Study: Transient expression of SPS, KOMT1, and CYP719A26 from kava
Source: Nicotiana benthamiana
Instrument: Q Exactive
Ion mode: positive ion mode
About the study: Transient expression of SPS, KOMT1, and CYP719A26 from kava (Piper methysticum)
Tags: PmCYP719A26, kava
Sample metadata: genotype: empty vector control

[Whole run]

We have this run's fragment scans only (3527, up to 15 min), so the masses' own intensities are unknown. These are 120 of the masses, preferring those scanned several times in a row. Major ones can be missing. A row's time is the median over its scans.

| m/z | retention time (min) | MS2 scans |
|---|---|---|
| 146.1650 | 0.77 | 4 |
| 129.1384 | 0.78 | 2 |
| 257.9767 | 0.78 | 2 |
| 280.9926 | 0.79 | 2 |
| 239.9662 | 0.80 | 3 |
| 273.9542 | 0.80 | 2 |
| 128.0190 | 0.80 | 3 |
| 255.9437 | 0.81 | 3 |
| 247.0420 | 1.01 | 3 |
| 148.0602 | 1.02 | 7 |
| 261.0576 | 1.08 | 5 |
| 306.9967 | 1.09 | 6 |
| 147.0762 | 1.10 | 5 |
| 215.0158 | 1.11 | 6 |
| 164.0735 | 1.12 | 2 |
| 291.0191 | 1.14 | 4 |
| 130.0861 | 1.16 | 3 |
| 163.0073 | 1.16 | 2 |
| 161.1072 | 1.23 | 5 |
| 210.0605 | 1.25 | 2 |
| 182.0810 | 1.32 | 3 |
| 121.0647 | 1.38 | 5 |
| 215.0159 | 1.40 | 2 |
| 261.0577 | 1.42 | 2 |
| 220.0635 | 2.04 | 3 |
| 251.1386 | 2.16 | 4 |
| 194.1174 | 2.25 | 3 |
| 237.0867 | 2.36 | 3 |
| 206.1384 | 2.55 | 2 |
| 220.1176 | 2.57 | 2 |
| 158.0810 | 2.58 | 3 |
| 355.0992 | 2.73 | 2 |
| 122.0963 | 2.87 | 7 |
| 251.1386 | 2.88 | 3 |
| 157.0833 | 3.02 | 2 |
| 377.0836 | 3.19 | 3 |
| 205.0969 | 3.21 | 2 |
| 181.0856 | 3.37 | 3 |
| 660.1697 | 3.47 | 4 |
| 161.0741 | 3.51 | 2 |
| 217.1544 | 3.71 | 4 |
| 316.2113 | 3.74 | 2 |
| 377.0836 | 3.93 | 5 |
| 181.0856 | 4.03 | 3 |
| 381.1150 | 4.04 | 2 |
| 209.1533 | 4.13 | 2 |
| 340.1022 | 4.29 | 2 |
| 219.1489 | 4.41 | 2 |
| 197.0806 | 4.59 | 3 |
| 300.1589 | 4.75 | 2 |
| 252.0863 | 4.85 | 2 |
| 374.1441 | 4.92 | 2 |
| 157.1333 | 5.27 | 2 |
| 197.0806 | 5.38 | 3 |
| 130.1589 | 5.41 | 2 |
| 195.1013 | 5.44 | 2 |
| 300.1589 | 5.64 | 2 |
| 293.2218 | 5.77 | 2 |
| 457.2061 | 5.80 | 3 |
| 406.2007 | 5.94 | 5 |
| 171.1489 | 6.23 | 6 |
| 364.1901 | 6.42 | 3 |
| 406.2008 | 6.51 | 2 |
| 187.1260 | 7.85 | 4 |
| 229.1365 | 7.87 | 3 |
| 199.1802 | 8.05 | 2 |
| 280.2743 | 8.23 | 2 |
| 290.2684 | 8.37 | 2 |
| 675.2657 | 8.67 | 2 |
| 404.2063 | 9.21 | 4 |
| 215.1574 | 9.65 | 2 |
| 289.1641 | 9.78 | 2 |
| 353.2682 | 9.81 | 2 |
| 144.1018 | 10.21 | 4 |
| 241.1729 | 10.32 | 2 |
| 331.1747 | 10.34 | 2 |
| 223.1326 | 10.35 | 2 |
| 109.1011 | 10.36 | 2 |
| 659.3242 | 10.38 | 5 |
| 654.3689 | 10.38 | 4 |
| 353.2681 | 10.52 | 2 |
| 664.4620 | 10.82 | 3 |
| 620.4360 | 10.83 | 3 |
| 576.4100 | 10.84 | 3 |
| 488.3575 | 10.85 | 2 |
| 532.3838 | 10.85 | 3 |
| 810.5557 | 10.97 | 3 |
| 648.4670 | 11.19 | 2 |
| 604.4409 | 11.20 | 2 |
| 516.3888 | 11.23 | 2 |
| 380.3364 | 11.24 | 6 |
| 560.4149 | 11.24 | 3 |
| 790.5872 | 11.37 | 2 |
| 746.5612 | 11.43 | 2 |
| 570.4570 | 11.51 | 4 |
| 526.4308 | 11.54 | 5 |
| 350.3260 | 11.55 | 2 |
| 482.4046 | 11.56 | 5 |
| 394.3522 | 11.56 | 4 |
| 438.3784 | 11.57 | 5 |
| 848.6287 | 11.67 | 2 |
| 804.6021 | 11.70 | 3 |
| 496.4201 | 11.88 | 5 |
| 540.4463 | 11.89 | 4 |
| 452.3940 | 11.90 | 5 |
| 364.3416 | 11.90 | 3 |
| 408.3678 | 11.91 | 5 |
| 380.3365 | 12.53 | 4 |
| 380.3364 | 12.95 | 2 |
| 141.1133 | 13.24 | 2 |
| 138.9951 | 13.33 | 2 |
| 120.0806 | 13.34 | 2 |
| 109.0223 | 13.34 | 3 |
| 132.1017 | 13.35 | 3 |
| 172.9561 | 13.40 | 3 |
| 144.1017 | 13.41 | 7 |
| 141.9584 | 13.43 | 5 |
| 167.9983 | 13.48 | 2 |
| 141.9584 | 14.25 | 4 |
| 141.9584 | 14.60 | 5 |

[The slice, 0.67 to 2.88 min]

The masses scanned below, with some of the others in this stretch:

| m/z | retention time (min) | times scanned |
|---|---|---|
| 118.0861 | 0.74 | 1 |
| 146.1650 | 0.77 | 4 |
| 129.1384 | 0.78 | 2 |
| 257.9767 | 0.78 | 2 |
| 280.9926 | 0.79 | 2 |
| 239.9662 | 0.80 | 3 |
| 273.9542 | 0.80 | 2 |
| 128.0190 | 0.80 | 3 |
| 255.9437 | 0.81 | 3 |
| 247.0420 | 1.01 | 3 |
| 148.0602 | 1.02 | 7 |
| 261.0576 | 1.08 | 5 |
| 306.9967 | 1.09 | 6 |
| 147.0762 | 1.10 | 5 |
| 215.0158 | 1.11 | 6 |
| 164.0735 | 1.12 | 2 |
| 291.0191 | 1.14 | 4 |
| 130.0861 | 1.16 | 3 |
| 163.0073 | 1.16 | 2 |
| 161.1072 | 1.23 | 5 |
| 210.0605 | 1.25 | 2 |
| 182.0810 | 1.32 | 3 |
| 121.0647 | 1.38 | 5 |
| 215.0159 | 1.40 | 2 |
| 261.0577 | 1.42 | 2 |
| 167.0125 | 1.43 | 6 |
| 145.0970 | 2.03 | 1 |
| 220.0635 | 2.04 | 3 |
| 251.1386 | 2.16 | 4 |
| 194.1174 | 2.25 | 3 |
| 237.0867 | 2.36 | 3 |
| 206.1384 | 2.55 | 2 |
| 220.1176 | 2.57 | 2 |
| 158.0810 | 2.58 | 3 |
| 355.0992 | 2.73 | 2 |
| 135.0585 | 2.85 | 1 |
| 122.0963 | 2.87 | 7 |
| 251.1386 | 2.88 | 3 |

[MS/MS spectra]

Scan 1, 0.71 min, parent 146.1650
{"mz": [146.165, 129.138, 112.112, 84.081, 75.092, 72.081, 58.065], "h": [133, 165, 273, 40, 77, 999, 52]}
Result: Neutral formula C7H19N3 ([M+H]+); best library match spermidine, SMILES NCCCCNCCCN. Compound class: Organic nitrogen compounds > Organonitrogen compounds.
Fragment ions: 58.065 C3H8N+ (C4H12N2 lost); 72.081 C4H10N+ (piece *CCCCN); 75.092 C3H11N2+ (C4H9N lost); 129.138 C7H17N2+ (NH3 lost); 146.165 C7H20N3+ (precursor)

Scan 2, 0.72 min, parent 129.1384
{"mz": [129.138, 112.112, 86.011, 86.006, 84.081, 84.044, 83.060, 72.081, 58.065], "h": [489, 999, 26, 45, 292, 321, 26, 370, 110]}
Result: Elutes with scan 1, and the two masses fit one molecule, C7H19N3, as [M+H]+ there and [M+H-NH3]+ here. That would make the ion C7H17N2+.
Structure candidates for C7H16N2 [M+H]+, most likely first: 3-pyrrolidin-1-ylpropan-1-amine, NCCCN1CCCC1 (0.28); 3-(butylideneamino)propan-1-amine, CCCC=NCCCN (0.04); not listed (0.68)
Fragment ions: 58.065 C3H8N+ (C4H9N lost); 72.081 C4H10N+ (C3H7N lost); 84.081 C5H10N+ (C2H7N lost); 112.112 C7H14N+ (NH3 lost); 129.138 C7H17N2+ (precursor)

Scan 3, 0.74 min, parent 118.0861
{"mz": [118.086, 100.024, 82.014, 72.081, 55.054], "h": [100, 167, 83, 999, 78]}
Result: Ion formula C5H12NO2+; adduct and structure open. (p = 1.00). Likely class: Carboxylic acids and derivatives.
Fragment ions: 55.054 C4H7+ (CH5NO2 lost); 72.081 C4H10N+ (CH2O2 lost); 118.086 C5H12NO2+ (precursor)

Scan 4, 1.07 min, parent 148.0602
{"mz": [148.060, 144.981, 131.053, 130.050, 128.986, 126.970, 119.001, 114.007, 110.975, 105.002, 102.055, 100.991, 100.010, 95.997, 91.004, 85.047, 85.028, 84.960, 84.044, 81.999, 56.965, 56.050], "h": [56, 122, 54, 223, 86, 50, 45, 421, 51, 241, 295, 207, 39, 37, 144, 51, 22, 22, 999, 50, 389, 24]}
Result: C5H9NO4, seen as [M+H]+; assigned to glutamic acid, NC(CCC(=O)O)C(=O)O.

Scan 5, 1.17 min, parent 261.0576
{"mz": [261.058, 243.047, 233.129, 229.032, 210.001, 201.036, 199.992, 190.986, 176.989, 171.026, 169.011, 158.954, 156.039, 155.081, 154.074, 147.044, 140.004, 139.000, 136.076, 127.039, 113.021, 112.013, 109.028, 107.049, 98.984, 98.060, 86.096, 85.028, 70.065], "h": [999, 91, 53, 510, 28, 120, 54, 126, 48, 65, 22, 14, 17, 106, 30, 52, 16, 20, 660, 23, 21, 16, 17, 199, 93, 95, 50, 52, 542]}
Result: Precursor loses H2O to 243.047, CH4O to 229.032, C2H4O2 to 201.036. Fragments with one fitting formula: 107.049 C7H7O+, 98.060 C5H8NO+, 85.028 C4H5O2+, 70.065 C4H8N+. Commonly read as 70.065 (proline immonium), though other structures fit.

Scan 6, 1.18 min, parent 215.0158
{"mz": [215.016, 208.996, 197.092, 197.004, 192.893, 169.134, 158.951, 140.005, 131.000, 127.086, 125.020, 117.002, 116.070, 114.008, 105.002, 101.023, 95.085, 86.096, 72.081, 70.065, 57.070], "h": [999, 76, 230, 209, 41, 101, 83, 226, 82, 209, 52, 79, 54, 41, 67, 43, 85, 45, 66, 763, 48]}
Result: Precursor loses H2O to 197.004. Fragments with one fitting formula: 101.023 C4H5O3+.

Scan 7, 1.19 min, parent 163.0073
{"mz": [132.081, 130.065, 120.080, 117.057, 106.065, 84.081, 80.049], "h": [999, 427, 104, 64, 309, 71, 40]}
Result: Unknown.

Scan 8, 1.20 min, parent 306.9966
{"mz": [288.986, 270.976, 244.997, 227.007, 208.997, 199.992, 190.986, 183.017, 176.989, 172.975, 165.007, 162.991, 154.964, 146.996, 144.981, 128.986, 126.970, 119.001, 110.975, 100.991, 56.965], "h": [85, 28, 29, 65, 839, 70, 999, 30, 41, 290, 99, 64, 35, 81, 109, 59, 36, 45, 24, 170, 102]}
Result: Probably not a sample metabolite as such: calcium adduct ion, CaC8H11O10+. (p = 0.92)

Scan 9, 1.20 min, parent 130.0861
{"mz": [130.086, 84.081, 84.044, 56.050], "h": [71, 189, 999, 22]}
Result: Tentatively Pipecolic acid, O=C(O)C1CCCCN1 (C6H11NO2, [M+H]+). (p = 0.65). Likely class: Carboxylic acids and derivatives.
Structure candidates for C6H11NO2 [M+H]+, most likely first: Pipecolic acid, O=C(O)C1CCCCN1 (0.65); not listed (0.35)
Fragment ions: 84.044 C4H6NO+ (C2H6O lost); 84.081 C5H10N+ (CH2O2 lost); 130.086 C6H12NO2+ (precursor)

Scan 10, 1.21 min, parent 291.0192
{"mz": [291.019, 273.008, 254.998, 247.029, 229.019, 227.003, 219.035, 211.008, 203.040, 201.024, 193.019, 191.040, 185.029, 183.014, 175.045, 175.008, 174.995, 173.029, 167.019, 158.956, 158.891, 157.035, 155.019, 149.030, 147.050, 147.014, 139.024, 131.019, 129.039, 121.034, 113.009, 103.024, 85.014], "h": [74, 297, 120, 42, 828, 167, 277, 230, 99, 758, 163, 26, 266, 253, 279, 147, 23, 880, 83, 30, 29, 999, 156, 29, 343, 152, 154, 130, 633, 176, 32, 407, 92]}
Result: Precursor loses H2O to 273.008, 2 H2O to 254.998, CH2O2 + H2O to 227.003.

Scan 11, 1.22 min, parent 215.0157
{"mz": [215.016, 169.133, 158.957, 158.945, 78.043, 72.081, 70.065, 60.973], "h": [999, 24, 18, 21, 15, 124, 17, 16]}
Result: Unassigned.

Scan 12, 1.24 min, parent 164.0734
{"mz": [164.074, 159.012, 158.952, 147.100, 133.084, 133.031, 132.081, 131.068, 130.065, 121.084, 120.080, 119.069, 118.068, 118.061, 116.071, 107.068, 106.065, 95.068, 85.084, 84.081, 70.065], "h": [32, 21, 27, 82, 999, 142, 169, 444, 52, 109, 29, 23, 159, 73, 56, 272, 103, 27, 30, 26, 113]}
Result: Ion formula C6H14NO2S+; adduct and structure open.

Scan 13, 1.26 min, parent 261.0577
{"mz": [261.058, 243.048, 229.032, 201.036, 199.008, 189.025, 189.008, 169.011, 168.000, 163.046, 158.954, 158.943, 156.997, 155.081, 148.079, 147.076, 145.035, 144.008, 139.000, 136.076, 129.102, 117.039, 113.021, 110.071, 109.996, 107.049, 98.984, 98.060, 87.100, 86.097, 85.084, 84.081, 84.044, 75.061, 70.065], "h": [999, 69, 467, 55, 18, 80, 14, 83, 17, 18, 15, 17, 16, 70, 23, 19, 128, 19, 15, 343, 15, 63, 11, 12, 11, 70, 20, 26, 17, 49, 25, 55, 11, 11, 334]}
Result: Precursor loses H2O to 243.048, CH4O to 229.032, C2H4O2 to 201.036. Fragments with one fitting formula: 107.049 C7H7O+, 98.060 C5H8NO+, 70.065 C4H8N+. Commonly read as 70.065 (proline immonium), though other structures fit.

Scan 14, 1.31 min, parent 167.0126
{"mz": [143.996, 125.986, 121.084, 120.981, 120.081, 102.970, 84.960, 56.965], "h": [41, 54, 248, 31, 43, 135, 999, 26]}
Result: Likely inorganic or metal-containing ion. A better scan would help confirm this. (p = 0.78)

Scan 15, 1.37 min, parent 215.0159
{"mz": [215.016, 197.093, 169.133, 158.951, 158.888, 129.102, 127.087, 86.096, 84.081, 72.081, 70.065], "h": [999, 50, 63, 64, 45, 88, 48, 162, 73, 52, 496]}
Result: Unassigned.

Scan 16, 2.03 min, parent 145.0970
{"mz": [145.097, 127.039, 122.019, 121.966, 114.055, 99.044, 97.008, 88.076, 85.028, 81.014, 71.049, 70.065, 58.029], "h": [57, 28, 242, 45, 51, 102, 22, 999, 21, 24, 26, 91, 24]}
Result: Likely formula C6H12N2O2 ([M+H]+, ion C6H13N2O2+). (p = 0.99).
Structure candidates for C6H12N2O2 [M+H]+, most likely first: N-methylmorpholine-4-carboxamide, CNC(=O)N1CCOCC1 (0.47); not listed (0.53)
Fragment ions: 70.065 C4H8N+ (C2H5NO2 lost); 88.076 C4H10NO+ (C2H3NO lost); 99.044 C5H7O2+ (CH6N2 lost); 114.055 C5H8NO2+ (CH5N lost); 145.097 C6H13N2O2+ (precursor)

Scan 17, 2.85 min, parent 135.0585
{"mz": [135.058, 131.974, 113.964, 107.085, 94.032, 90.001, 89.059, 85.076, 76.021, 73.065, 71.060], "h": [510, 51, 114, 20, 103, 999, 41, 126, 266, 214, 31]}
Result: Likely formula C4H10N2OS ([M+H]+, ion C4H11N2OS+). (p = 0.99).
Fragment ions: 73.065 C4H9O+ (H2N2S lost); 76.021 C2H6NS+ (C2H5NO lost); 85.076 C4H9N2+ (H2OS lost); 90.001 C2H4NOS+ (C2H7N lost); 94.032 C2H8NOS+ (C2H3N lost); 135.058 C4H11N2OS+ (precursor)

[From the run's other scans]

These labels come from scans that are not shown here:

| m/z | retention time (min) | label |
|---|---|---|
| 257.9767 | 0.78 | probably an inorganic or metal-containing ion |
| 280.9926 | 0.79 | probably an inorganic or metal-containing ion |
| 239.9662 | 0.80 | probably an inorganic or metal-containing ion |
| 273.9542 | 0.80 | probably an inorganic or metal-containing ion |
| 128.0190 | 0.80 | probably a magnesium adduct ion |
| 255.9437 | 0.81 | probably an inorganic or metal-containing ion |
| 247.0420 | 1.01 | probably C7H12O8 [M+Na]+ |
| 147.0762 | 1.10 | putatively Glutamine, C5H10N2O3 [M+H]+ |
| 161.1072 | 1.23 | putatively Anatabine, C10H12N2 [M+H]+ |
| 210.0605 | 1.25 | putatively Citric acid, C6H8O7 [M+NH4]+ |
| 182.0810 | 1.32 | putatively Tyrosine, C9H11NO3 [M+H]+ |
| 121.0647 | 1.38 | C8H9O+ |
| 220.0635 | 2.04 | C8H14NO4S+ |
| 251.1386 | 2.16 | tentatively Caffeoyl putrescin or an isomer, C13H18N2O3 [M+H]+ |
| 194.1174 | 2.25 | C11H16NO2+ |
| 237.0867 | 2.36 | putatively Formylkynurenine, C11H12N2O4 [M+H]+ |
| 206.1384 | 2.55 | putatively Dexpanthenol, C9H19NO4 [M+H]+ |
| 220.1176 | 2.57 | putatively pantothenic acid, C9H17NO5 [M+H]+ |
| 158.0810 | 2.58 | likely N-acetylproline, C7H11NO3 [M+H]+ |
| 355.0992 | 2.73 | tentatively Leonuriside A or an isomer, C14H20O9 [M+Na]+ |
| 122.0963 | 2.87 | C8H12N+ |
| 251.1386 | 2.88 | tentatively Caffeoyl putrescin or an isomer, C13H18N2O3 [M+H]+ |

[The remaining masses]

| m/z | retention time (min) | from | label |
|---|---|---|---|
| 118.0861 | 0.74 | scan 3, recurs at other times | C5H12NO2+ (perhaps background, or a peak's tail) |
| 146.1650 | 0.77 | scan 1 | putatively spermidine, C7H19N3 [M+H]+ |
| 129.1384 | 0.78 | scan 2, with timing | probably [M+H-NH3]+ of the molecule that gives 146.1650 (putatively spermidine) |
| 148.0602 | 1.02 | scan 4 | likely glutamic acid, C5H9NO4 [M+H]+ |
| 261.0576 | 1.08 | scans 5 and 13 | unknown |
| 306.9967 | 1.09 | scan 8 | probably a calcium adduct ion |
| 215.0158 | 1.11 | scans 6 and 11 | unknown |
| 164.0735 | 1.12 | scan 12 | probably C6H14NO2S+ |
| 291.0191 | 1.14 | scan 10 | unknown |
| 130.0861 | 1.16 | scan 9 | tentatively Pipecolic acid, C6H11NO2 [M+H]+ |
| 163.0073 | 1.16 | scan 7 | unknown |
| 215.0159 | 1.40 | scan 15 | unknown |
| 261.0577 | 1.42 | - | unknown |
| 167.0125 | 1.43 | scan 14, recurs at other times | probably an inorganic or metal-containing ion (perhaps background, or a peak's tail) |
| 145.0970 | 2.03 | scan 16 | probably C6H12N2O2 [M+H]+ |
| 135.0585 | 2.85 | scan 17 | probably C4H10N2OS [M+H]+ |

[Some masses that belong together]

- At 0.77 min, 2 masses probably come from one molecule, putatively spermidine (C7H19N3): 146.1650 [M+H]+ and 129.1384 [M+H-NH3]+.